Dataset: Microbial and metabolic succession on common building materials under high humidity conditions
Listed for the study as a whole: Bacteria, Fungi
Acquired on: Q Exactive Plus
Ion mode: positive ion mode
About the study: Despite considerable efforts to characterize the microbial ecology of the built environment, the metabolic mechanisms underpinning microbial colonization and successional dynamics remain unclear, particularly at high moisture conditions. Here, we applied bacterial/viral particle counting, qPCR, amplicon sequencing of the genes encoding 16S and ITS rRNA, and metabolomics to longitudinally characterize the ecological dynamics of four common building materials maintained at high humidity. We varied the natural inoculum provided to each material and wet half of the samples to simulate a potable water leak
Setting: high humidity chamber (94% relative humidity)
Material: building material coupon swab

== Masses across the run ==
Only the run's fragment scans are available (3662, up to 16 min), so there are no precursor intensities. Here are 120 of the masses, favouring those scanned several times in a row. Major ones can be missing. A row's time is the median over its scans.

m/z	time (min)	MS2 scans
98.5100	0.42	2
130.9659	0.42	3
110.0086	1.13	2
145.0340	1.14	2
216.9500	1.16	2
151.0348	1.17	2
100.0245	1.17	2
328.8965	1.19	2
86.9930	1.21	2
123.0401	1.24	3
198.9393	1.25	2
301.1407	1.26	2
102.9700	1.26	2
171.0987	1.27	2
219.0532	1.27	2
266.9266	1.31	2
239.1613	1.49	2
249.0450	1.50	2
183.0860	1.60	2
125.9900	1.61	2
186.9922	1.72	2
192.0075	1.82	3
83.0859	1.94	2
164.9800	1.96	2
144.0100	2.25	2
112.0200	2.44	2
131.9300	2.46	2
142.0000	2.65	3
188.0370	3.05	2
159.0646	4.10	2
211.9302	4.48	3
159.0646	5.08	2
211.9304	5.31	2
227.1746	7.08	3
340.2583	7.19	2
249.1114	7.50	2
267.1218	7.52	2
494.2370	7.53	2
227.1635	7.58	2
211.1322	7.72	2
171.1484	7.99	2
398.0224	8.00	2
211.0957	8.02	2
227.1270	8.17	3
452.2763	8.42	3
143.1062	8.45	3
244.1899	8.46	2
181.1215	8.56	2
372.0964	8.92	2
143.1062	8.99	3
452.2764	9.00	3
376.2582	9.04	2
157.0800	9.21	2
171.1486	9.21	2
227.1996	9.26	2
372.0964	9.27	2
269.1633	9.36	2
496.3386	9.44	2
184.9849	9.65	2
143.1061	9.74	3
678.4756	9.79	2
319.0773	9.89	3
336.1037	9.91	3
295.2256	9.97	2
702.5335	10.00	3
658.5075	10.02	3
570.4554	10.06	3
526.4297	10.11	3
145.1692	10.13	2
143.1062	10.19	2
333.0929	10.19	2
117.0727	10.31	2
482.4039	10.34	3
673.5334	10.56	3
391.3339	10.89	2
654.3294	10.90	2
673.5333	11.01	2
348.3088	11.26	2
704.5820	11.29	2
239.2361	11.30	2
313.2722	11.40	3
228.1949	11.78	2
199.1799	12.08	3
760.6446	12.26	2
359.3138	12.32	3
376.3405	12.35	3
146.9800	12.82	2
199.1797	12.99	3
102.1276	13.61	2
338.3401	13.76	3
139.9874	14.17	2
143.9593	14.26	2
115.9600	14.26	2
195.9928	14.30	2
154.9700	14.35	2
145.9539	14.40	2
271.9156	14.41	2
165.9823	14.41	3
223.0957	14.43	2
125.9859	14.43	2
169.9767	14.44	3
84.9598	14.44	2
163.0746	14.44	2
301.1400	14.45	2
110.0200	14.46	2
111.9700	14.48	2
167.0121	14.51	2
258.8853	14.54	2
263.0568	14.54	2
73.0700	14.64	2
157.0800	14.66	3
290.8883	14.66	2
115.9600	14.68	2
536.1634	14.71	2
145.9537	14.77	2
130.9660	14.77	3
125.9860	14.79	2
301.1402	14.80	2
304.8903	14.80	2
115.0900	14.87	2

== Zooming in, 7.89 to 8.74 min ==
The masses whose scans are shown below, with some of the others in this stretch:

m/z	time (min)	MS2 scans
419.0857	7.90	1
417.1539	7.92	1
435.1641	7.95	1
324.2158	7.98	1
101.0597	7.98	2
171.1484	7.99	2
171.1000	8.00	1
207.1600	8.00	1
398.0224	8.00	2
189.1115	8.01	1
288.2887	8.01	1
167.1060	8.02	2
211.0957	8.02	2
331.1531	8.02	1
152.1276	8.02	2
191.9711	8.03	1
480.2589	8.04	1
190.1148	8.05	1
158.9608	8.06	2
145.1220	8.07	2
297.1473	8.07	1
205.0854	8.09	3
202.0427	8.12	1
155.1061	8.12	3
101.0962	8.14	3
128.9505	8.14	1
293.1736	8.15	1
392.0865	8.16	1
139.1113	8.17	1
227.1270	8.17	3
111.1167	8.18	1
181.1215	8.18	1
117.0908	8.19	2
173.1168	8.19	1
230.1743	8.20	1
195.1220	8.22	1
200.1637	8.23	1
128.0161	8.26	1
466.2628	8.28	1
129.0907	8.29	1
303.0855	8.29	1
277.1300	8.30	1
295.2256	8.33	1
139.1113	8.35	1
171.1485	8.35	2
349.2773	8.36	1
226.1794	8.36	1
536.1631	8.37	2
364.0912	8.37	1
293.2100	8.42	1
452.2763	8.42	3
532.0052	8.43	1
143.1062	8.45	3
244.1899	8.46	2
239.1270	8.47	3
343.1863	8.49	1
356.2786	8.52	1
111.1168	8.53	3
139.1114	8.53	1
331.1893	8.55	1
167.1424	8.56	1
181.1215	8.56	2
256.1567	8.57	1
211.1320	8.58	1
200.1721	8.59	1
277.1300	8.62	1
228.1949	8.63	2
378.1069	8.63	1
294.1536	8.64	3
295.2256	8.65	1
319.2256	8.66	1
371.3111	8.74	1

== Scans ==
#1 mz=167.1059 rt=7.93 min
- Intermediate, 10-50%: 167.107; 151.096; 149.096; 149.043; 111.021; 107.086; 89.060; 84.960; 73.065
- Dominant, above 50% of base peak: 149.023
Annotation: Ion C10H15O2+, likely [M+H]+ of C10H14O2; structure open. Some main peaks are unassigned, so the spectrum may be mixed.

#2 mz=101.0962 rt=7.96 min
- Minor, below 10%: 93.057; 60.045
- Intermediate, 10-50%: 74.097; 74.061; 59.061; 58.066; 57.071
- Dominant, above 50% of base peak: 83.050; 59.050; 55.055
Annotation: Ion C6H13O+, likely [M+H]+ of C6H12O; structure open.

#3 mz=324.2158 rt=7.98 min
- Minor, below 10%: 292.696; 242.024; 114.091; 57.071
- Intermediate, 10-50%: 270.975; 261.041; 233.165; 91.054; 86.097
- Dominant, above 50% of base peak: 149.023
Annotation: Ion C18H30NO4+, likely [M+H]+ of C18H29NO4; structure open. (p = 0.70).
Ranked candidates: Dipentyl phthalate, CCCCCOC(=O)c1ccccc1C(=O)OCCCCC as [M+NH4]+ (0.18) | 3-(3,4-dihydroxyphenyl)-2-(nonylamino)propanoic acid, CCCCCCCCCNC(Cc1ccc(O)c(O)c1)C(=O)O as [M+H]+ (0.09) | not listed (0.73)
Fragment ions: 57.071 C4H9+ | 86.097 C5H12N+ | 91.054 C7H7+ | 114.091 C6H12NO+ | 149.023 C8H5O3+

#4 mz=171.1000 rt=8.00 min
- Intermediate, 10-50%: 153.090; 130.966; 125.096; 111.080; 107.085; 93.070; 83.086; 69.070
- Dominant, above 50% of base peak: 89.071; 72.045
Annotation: Composition C9H15O3+; not identified further. This scan alone may not settle the call.

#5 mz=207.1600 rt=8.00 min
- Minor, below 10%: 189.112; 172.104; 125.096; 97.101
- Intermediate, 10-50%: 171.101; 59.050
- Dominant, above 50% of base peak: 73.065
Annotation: Ion C10H23O4+, likely [M+H]+ of C10H22O4; structure open. (p = 0.96). Likely class: Organooxygen compounds.
Ranked candidates for C10H22O4 [M+H]+: COCC(C)OCC(C)OCC(C)O (0.44) | 2-[2-(2-methoxypropoxy)propoxy]propan-1-ol, COC(C)COC(C)COC(C)CO (0.04) | not listed (0.52)
Fragment ions: 59.050 C3H7O+ loss of C7H16O3 | 73.065 C4H9O+ loss of C6H14O3 | 97.101 C7H13+ | 125.096 C8H13O+

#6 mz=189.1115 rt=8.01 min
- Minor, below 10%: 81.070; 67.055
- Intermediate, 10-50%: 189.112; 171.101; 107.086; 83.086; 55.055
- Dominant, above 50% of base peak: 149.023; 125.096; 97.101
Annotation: [M+H]+ of C9H16O4; best candidate, uncertain: Azelaic acid, O=C(O)CCCCCCCC(=O)O. (p = 0.64). Likely class: Fatty Acyls.
Ranked candidates for C9H16O4 [M+H]+: Azelaic acid, O=C(O)CCCCCCCC(=O)O (0.64) | not listed (0.36)
Fragment ions: 55.055 C4H7+ loss of C5H10O4 | 67.055 C5H7+ loss of C4H10O4 | 81.070 C6H9+ loss of C3H8O4 | 83.086 C6H11+ loss of C3H6O4 | 97.101 C7H13+ loss of C2H4O4 | 107.086 C8H11+ | 125.096 C8H13O+ loss of CH2O2 + H2O | 171.101 C9H15O3+ loss of H2O | 189.112 C9H17O4+ precursor

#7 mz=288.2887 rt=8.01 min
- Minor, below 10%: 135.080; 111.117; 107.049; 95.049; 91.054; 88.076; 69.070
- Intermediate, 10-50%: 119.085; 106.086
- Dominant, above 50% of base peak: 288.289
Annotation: Composition C17H38NO2+; not identified further.

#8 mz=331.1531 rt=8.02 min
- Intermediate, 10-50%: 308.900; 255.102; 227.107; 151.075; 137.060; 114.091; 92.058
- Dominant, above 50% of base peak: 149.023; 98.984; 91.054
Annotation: Ion C19H23O5+, likely [M+H]+ of C19H22O5; structure open. (p = 0.87).
Fragment ions: 91.054 C7H7+ | 137.060 C8H9O2+ loss of C11H14O3 | 149.023 C8H5O3+ loss of C11H18O2 | 151.075 C9H11O2+ loss of C10H12O3 | 227.107 C15H15O2+ loss of C4H8O3 | 255.102 C16H15O3+ loss of C3H8O2

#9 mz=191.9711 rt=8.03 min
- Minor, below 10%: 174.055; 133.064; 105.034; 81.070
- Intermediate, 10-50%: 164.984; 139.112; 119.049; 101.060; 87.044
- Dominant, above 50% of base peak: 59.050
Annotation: Not annotated.

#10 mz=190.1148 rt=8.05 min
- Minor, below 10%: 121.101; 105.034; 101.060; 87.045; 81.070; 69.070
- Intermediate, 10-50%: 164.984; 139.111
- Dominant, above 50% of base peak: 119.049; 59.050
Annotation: [M+H]+ of C9H16O4; best candidate, uncertain: Azelaic acid, O=C(O)CCCCCCCC(=O)O. The selected precursor is its M+1 isotope peak. (p = 0.57)

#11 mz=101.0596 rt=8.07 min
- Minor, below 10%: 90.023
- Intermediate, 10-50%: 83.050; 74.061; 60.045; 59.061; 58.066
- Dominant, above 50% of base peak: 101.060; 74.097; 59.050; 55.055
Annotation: Composition C5H9O2+; not identified further. (p = 1.00). Likely class: Lactones. May be an in-source fragment.
Fragment ions: 55.055 C4H7+ loss of CH2O2 | 59.050 C3H7O+ loss of C2H2O | 83.050 C5H7O+ loss of H2O | 101.060 C5H9O2+ precursor

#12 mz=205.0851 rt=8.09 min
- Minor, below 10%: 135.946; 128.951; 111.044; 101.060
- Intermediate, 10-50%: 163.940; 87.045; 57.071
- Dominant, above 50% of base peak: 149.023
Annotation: [M+H-H2O]+ of C12H14O4; best candidate, uncertain: Monobutyl phthalate, CCCCOC(=O)c1ccccc1C(=O)O. (p = 0.64).
Ranked candidates for C12H14O4 [M+H-H2O]+: Monobutyl phthalate, CCCCOC(=O)c1ccccc1C(=O)O (0.64) | not listed (0.36)
Fragment ions: 57.071 C4H9+ loss of C8H4O3 | 87.045 C4H7O2+ loss of C8H6O | 101.060 C5H9O2+ loss of C7H4O | 111.044 C6H7O2+ loss of C6H6O | 149.023 C8H5O3+ loss of C4H8

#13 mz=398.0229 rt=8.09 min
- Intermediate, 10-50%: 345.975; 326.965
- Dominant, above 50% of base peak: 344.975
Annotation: Tentative formulas, best first: C15H10F2N3O6S+ 0.09.

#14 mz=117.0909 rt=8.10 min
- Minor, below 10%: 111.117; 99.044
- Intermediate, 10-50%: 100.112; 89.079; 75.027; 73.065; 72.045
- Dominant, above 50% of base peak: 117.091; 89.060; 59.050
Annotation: Tentative composition C6H13O2+. May be an in-source fragment. (p = 0.76).
Fragment ions: 59.050 C3H7O+ loss of C3H6O | 73.065 C4H9O+ loss of C2H4O | 89.060 C4H9O2+ loss of C2H4 | 117.091 C6H13O2+ precursor

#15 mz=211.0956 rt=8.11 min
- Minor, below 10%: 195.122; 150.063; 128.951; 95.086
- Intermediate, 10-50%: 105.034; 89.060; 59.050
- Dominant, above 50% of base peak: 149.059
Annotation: [M+H]+ of C11H14O4; best candidate, uncertain: 2-(2-Hydroxyethoxy)ethyl benzoate, O=C(OCCOCCO)c1ccccc1. (p = 0.67). Likely class: Benzene and substituted derivatives. This scan alone may not settle the call.
Ranked candidates for C11H14O4 [M+H]+: 2-(2-Hydroxyethoxy)ethyl benzoate, O=C(OCCOCCO)c1ccccc1 (0.67) | not listed (0.33)
Fragment ions: 59.050 C3H7O+ loss of C8H8O3 | 89.060 C4H9O2+ loss of C7H6O2 | 95.086 C7H11+ loss of C4H4O4 | 105.034 C7H5O+ loss of C4H10O3 | 149.059 C9H9O2+ loss of C2H6O2

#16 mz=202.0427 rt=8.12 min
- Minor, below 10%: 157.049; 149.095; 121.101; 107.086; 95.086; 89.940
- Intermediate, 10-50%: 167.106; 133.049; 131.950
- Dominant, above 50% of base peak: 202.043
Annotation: Unassigned.

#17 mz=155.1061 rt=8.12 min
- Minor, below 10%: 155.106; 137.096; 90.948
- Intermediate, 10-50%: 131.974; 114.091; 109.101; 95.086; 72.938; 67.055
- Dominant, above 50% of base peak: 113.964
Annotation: Ion C9H15O2+, likely [M+H]+ of C9H14O2; structure open. Some main peaks are unassigned, so the spectrum may be mixed.

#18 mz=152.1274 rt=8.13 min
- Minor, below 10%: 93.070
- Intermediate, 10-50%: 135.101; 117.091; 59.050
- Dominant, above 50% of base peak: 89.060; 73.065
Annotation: Ion C6H18NO3+, likely [M+NH4]+ of C6H14O3; structure open. (p = 0.99). Likely class: Organooxygen compounds.
Ranked candidates for C6H14O3 [M+NH4]+: 2-(2-Ethoxyethoxy)ethanol, CCOCCOCCO (0.50) | not listed (0.50)
Fragment ions: 59.050 C3H7O+ | 73.065 C4H9O+ | 89.060 C4H9O2+ | 117.091 C6H13O2+ loss of H2O + NH3 | 135.101 C6H15O3+ loss of NH3

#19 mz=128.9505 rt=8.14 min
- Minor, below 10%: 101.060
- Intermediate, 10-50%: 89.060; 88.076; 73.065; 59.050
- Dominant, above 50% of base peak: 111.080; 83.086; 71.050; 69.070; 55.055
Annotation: Unknown.

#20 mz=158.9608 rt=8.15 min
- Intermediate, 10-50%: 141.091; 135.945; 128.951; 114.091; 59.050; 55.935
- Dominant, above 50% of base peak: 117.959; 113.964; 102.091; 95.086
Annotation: Likely iron adduct ion: FeC3H5NO3+. (p = 0.97)

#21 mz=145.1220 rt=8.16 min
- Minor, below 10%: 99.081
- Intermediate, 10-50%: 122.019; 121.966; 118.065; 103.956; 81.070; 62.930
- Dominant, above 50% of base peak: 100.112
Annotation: Ion C8H17O2+, likely [M+H]+ of C8H16O2; structure open. Some main peaks are unassigned, so the spectrum may be mixed.

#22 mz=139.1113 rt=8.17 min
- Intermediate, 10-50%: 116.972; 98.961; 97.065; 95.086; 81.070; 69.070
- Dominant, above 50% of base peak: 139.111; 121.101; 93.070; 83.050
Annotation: Composition C9H15O+; not identified further. (p = 1.00).
Ranked candidates for C9H14O [M+H]+: 2,4-Nonadienal, CCCCC=CC=CC=O (0.15) | Isophorone, CC1=CC(=O)CC(C)(C)C1 (0.10) | CC(C)C1C=CC(=O)CC1 (0.04) | not listed (0.71)
Fragment ions: 69.070 C5H9+ loss of C4H6O | 81.070 C6H9+ loss of C3H6O | 83.050 C5H7O+ loss of C4H8 | 93.070 C7H9+ loss of C2H6O | 95.086 C7H11+ loss of C2H4O | 97.065 C6H9O+ loss of C3H6 | 121.101 C9H13+ loss of H2O | 139.111 C9H15O+ precursor

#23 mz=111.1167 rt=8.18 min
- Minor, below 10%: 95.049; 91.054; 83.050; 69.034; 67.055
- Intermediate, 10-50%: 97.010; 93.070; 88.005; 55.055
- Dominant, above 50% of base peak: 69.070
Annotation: Composition C8H15+; not identified further. (p = 1.00).
Fragment ions: 55.055 C4H7+ loss of C4H8 | 67.055 C5H7+ loss of C3H8 | 69.070 C5H9+ loss of C3H6

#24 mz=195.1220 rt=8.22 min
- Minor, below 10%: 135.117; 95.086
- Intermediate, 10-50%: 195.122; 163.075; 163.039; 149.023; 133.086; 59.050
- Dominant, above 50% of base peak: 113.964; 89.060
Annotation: Composition C8H19O5+; not identified further. May be an in-source fragment. (p = 0.92).
Fragment ions: 59.050 C3H7O+ loss of C5H12O4 | 89.060 C4H9O2+ loss of C4H10O3 | 95.086 C7H11+ | 133.086 C6H13O3+ loss of C2H6O2 | 195.122 C8H19O5+ precursor

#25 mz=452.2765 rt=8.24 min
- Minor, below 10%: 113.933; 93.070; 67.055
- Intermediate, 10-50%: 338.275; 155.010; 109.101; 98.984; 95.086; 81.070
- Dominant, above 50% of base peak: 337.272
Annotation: Composition C21H43NO7P+; not identified further. (p = 0.98). Likely class: Glycerophospholipids.
Fragment ions: 67.055 C5H7+ | 81.070 C6H9+ | 93.070 C7H9+ | 95.086 C7H11+ | 98.984 H4O4P+ | 109.101 C8H13+ | 155.010 C3H8O5P+

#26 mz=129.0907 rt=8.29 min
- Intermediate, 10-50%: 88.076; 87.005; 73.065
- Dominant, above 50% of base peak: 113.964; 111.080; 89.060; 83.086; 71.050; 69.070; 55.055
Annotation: Ion C7H13O2+, likely [M+H]+ of C7H12O2; structure open. (p = 0.98).
Fragment ions: 55.055 C4H7+ loss of C3H6O2 | 69.070 C5H9+ loss of C2H4O2 | 71.050 C4H7O+ loss of C3H6O | 73.065 C4H9O+ loss of C3H4O | 83.086 C6H11+ loss of CH2O2 | 111.080 C7H11O+ loss of H2O

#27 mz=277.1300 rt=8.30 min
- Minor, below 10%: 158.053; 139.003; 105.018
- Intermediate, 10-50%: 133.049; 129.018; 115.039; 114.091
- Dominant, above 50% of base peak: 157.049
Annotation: Level 2: Triethyl citrate | C12H20O7 | [M+H]+ | CCOC(=O)CC(O)(CC(=O)OCC)C(=O)OCC. Compound class: Carboxylic acids and derivatives.
Fragment ions: 105.018 C3H5O4+ loss of C9H16O3 | 115.039 C5H7O3+ loss of C7H14O4 | 129.018 C5H5O4+ loss of C7H16O3 | 133.049 C5H9O4+ loss of C7H12O3 | 157.049 C7H9O4+ loss of C5H12O3

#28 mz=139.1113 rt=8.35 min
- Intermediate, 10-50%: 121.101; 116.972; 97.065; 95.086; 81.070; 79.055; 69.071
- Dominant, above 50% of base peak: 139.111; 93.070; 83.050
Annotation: Composition C9H15O+; not identified further. (p = 1.00).
Ranked candidates for C9H14O [M+H]+: 2,4-Nonadienal, CCCCC=CC=CC=O (0.15) | Isophorone, CC1=CC(=O)CC(C)(C)C1 (0.10) | CC(C)C1C=CC(=O)CC1 (0.04) | not listed (0.71)
Fragment ions: 69.071 C5H9+ loss of C4H6O | 79.055 C6H7+ loss of C3H8O | 81.070 C6H9+ loss of C3H6O | 83.050 C5H7O+ loss of C4H8 | 93.070 C7H9+ loss of C2H6O | 95.086 C7H11+ loss of C2H4O | 97.065 C6H9O+ loss of C3H6 | 121.101 C9H13+ loss of H2O | 139.111 C9H15O+ precursor

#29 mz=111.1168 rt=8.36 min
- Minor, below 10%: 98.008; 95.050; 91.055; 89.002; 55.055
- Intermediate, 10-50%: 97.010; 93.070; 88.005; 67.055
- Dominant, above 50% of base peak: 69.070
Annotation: Composition C8H15+; not identified further. May be an in-source fragment. (p = 1.00).
Fragment ions: 55.055 C4H7+ loss of C4H8 | 67.055 C5H7+ loss of C3H8 | 69.070 C5H9+ loss of C3H6

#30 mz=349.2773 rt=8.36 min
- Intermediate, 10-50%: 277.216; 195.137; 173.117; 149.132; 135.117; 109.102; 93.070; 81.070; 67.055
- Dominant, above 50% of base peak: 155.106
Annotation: Small ions: 149.132 C11H17+, 135.117 C10H15+, 109.102 C8H13+, 93.070 C7H9+, 81.070 C6H9+, 67.055 C5H7+.

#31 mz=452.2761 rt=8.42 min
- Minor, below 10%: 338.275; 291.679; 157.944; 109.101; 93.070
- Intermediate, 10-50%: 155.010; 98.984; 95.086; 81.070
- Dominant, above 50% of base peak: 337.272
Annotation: Composition C21H43NO7P+; not identified further. (p = 0.98). Likely class: Glycerophospholipids.
Fragment ions: 81.070 C6H9+ | 93.070 C7H9+ | 95.086 C7H11+ | 98.984 H4O4P+ | 109.101 C8H13+ | 155.010 C3H8O5P+

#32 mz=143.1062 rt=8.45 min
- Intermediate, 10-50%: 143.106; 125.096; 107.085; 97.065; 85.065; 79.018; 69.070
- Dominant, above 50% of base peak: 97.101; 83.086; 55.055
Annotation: Ion C8H15O2+, likely [M+H]+ of C8H14O2; structure open. (p = 0.96).
Ranked candidates for C8H14O2 [M+H]+: CCCC1CCCC(=O)O1 (0.15) | Cyclohexyl acetate, CC(=O)OC1CCCCC1 (0.07) | hex-2-enyl acetate, CCCC=CCOC(C)=O (0.03) | not listed (0.75)
Fragment ions: 55.055 C4H7+ loss of C4H8O2 | 69.070 C5H9+ loss of C3H6O2 | 83.086 C6H11+ loss of C2H4O2 | 85.065 C5H9O+ loss of C3H6O | 97.065 C6H9O+ loss of C2H6O | 97.101 C7H13+ loss of CH2O2 | 107.085 C8H11+ loss of 2 H2O | 125.096 C8H13O+ loss of H2O | 143.106 C8H15O2+ precursor

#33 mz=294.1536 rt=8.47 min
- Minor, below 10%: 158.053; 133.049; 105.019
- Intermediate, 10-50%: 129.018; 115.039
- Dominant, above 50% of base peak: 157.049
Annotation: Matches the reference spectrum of Triethyl citrate. Formula C12H20O7, ion [M+NH4]+, structure O=C(CC(O)(CC(=O)OCC)C(=O)OCC)OCC. No standard was run, so an isomer is possible. Belongs to Organic acids and derivatives / Carboxylic acids and derivatives.
Fragment ions: 105.019 C3H5O4+ loss of C9H19NO3 | 115.039 C5H7O3+ loss of C7H17NO4 | 129.018 C5H5O4+ | 133.049 C5H9O4+ loss of C7H15NO3 | 157.049 C7H9O4+

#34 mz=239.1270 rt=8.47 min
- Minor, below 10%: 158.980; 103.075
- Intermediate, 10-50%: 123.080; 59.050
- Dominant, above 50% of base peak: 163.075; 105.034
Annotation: Ion C13H19O4+, likely [M+H]+ of C13H18O4; structure open. (p = 0.98).
Ranked candidates for C13H18O4 [M+H]+: 2-[2-(2-methoxyethoxy)ethoxy]-1-phenylethanone, COCCOCCOCC(=O)c1ccccc1 (0.14) | 1-(2-hydroxypropoxy)propan-2-yl benzoate, CC(O)COCC(C)OC(=O)c1ccccc1 (0.09) | not listed (0.77)
Fragment ions: 59.050 C3H7O+ loss of C10H12O3 | 103.075 C5H11O2+ loss of C8H8O2 | 105.034 C7H5O+ loss of C6H14O3 | 123.080 C8H11O+ loss of C5H8O3 | 163.075 C10H11O2+ loss of C3H8O2

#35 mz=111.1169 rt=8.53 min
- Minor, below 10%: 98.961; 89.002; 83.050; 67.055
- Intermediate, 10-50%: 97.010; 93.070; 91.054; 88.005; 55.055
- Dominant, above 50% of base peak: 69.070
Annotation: Composition C8H15+; not identified further. May be an in-source fragment. (p = 1.00).
Fragment ions: 55.055 C4H7+ loss of C4H8 | 67.055 C5H7+ loss of C3H8 | 69.070 C5H9+ loss of C3H6

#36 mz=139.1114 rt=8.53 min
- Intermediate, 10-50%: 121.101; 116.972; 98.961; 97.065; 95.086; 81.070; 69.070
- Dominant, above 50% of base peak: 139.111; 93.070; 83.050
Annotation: Composition C9H15O+; not identified further. (p = 1.00).
Ranked candidates for C9H14O [M+H]+: 2,4-Nonadienal, CCCCC=CC=CC=O (0.15) | Isophorone, CC1=CC(=O)CC(C)(C)C1 (0.10) | CC(C)C1C=CC(=O)CC1 (0.04) | not listed (0.71)
Fragment ions: 69.070 C5H9+ loss of C4H6O | 81.070 C6H9+ loss of C3H6O | 83.050 C5H7O+ loss of C4H8 | 93.070 C7H9+ loss of C2H6O | 95.086 C7H11+ loss of C2H4O | 97.065 C6H9O+ loss of C3H6 | 121.101 C9H13+ loss of H2O | 139.111 C9H15O+ precursor

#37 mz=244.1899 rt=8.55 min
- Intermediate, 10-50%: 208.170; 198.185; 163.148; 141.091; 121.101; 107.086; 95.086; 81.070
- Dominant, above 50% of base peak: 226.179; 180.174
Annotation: Composition C13H26NO3+; not identified further. (p = 1.00). Likely class: Fatty Acyls.
Fragment ions: 81.070 C6H9+ loss of C7H17NO3 | 95.086 C7H11+ loss of C6H15NO3 | 107.086 C8H11+ | 121.101 C9H13+ | 141.091 C8H13O2+ loss of C5H13NO | 163.148 C12H19+ | 180.174 C12H22N+ loss of CH2O2 + H2O | 198.185 C12H24NO+ loss of CH2O2 | 208.170 C13H22NO+ loss of 2 H2O | 226.179 C13H24NO2+ loss of H2O

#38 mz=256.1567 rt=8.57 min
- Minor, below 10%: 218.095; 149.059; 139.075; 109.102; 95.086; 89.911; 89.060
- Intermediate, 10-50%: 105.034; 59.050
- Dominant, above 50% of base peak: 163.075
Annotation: Small ions: 109.102 C8H13+, 95.086 C7H11+, 89.060 C4H9O2+, 59.050 C3H7O+.

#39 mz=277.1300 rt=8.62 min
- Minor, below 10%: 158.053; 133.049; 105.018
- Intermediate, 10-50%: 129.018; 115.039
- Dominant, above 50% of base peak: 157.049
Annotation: Neutral formula C12H20O7 ([M+H]+); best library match Triethyl citrate, SMILES CCOC(=O)CC(O)(CC(=O)OCC)C(=O)OCC. Compound class: Carboxylic acids and derivatives.
Fragment ions: 105.018 C3H5O4+ loss of C9H16O3 | 115.039 C5H7O3+ loss of C7H14O4 | 129.018 C5H5O4+ loss of C7H16O3 | 133.049 C5H9O4+ loss of C7H12O3 | 157.049 C7H9O4+ loss of C5H12O3

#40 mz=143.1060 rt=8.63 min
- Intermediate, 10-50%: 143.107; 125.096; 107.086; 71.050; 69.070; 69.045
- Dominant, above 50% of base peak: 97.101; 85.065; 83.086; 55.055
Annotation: Ion C8H15O2+, likely [M+H]+ of C8H14O2; structure open. (p = 0.80).
Fragment ions: 55.055 C4H7+ loss of C4H8O2 | 69.070 C5H9+ loss of C3H6O2 | 71.050 C4H7O+ loss of C4H8O | 83.086 C6H11+ loss of C2H4O2 | 85.065 C5H9O+ loss of C3H6O | 97.101 C7H13+ loss of CH2O2 | 107.086 C8H11+ loss of 2 H2O | 125.096 C8H13O+ loss of H2O | 143.107 C8H15O2+ precursor

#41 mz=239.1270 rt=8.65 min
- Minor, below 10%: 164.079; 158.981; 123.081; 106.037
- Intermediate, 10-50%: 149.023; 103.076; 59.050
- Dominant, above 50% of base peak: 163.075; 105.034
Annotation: Ion C13H19O4+, likely [M+H]+ of C13H18O4; structure open. (p = 0.98).
Ranked candidates for C13H18O4 [M+H]+: 2-[2-(2-methoxyethoxy)ethoxy]-1-phenylethanone, COCCOCCOCC(=O)c1ccccc1 (0.14) | 1-(2-hydroxypropoxy)propan-2-yl benzoate, CC(O)COCC(C)OC(=O)c1ccccc1 (0.09) | not listed (0.77)
Fragment ions: 59.050 C3H7O+ loss of C10H12O3 | 103.076 C5H11O2+ loss of C8H8O2 | 105.034 C7H5O+ loss of C6H14O3 | 123.081 C8H11O+ loss of C5H8O3 | 163.075 C10H11O2+ loss of C3H8O2

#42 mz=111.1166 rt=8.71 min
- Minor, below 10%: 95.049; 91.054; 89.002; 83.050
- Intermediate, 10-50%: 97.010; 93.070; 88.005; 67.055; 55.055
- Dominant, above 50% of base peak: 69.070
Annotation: Composition C8H15+; not identified further. May be an in-source fragment. (p = 1.00).
Fragment ions: 55.055 C4H7+ loss of C4H8 | 67.055 C5H7+ loss of C3H8 | 69.070 C5H9+ loss of C3H6

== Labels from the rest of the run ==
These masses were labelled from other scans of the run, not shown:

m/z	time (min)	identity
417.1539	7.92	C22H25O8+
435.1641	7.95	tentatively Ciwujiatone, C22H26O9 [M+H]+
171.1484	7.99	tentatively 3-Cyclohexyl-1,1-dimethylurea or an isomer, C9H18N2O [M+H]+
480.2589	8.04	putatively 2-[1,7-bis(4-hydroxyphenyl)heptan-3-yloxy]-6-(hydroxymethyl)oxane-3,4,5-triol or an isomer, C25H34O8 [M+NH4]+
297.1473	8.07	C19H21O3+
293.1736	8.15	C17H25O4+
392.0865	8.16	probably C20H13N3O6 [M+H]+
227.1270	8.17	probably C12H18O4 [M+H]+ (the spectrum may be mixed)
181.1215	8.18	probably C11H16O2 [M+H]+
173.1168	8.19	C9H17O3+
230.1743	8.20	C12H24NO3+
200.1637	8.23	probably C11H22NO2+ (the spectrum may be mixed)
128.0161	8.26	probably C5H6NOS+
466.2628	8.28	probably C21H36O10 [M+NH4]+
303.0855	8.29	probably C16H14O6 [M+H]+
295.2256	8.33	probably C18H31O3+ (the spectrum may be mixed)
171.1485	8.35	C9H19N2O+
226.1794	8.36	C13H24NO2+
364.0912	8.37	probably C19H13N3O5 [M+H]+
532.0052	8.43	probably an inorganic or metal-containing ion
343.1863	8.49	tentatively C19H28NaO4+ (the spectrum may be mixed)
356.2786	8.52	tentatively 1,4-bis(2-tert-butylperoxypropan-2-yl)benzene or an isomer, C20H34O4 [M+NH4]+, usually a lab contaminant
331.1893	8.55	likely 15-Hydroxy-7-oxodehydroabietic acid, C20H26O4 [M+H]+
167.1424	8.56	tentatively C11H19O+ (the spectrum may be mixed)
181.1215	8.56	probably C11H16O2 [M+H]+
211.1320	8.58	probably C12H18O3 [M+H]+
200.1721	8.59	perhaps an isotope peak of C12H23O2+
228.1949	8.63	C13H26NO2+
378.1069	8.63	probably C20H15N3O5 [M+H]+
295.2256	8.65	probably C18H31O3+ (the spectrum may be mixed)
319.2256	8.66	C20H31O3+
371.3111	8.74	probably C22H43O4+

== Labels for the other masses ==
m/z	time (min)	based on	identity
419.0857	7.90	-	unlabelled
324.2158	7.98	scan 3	probably C18H29NO4 [M+H]+
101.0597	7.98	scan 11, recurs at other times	C5H9O2+ (perhaps background, or a peak's tail)
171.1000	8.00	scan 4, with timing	probably [M+H-H2O]+ of the molecule that gives 189.1115 (tentatively Azelaic acid)
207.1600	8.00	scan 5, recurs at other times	probably C10H22O4 [M+H]+ (perhaps background, or a peak's tail)
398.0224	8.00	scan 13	unlabelled
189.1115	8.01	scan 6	tentatively Azelaic acid, C9H16O4 [M+H]+
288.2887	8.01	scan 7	probably C17H38NO2+
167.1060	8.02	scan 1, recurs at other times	probably C10H14O2 [M+H]+ (the spectrum may be mixed) (perhaps background, or a peak's tail)
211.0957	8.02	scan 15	tentatively 2-(2-Hydroxyethoxy)ethyl benzoate, C11H14O4 [M+H]+, usually a lab contaminant
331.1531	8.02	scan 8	probably C19H22O5 [M+H]+
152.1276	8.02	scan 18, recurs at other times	probably C6H14O3 [M+NH4]+ (perhaps background, or a peak's tail)
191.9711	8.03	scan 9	unlabelled
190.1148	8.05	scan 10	perhaps an isotope peak of C9H17O4+
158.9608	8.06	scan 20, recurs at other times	probably an iron adduct ion (perhaps background, or a peak's tail)
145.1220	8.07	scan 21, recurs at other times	probably C8H16O2 [M+H]+ (the spectrum may be mixed) (perhaps background, or a peak's tail)
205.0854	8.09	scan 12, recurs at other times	tentatively Monobutyl phthalate, C12H14O4 [M+H-H2O]+, usually a lab contaminant (perhaps background, or a peak's tail)
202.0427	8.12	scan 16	unlabelled
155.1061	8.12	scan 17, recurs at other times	probably C9H14O2 [M+H]+ (the spectrum may be mixed) (perhaps background, or a peak's tail)
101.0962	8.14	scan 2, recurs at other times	probably C6H12O [M+H]+ (perhaps background, or a peak's tail)
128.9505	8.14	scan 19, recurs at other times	unlabelled (perhaps background, or a peak's tail)
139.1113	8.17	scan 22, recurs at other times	C9H15O+ (perhaps background, or a peak's tail)
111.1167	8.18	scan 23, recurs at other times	C8H15+ (perhaps background, or a peak's tail)
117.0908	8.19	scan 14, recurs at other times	tentatively C6H13O2+ (perhaps background, or a peak's tail)
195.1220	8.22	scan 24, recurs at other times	C8H19O5+ (perhaps background, or a peak's tail)
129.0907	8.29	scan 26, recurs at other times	probably C7H12O2 [M+H]+ (perhaps background, or a peak's tail)
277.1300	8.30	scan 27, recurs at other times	putatively Triethyl citrate, C12H20O7 [M+H]+, usually a lab contaminant (perhaps background, or a peak's tail)
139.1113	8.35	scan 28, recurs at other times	C9H15O+ (perhaps background, or a peak's tail)
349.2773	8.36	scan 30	unlabelled
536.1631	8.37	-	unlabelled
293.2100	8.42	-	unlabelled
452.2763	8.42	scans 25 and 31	C21H43NO7P+
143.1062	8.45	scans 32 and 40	probably C8H14O2 [M+H]+
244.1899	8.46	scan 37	C13H26NO3+
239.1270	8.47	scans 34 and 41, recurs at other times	probably C13H18O4 [M+H]+ (perhaps background, or a peak's tail)
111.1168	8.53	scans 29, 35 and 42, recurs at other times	C8H15+ (perhaps background, or a peak's tail)
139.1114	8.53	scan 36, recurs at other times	C9H15O+ (perhaps background, or a peak's tail)
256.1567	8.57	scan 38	unlabelled
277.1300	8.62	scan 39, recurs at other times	putatively Triethyl citrate, C12H20O7 [M+H]+, usually a lab contaminant (perhaps background, or a peak's tail)
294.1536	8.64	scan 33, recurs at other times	putatively Triethyl citrate, C12H20O7 [M+NH4]+, usually a lab contaminant (perhaps background, or a peak's tail)

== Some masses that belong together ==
- At 8.01 min, 2 masses probably come from one molecule, tentatively Azelaic acid (C9H16O4): 189.1115 [M+H]+ and 171.1000 [M+H-H2O]+.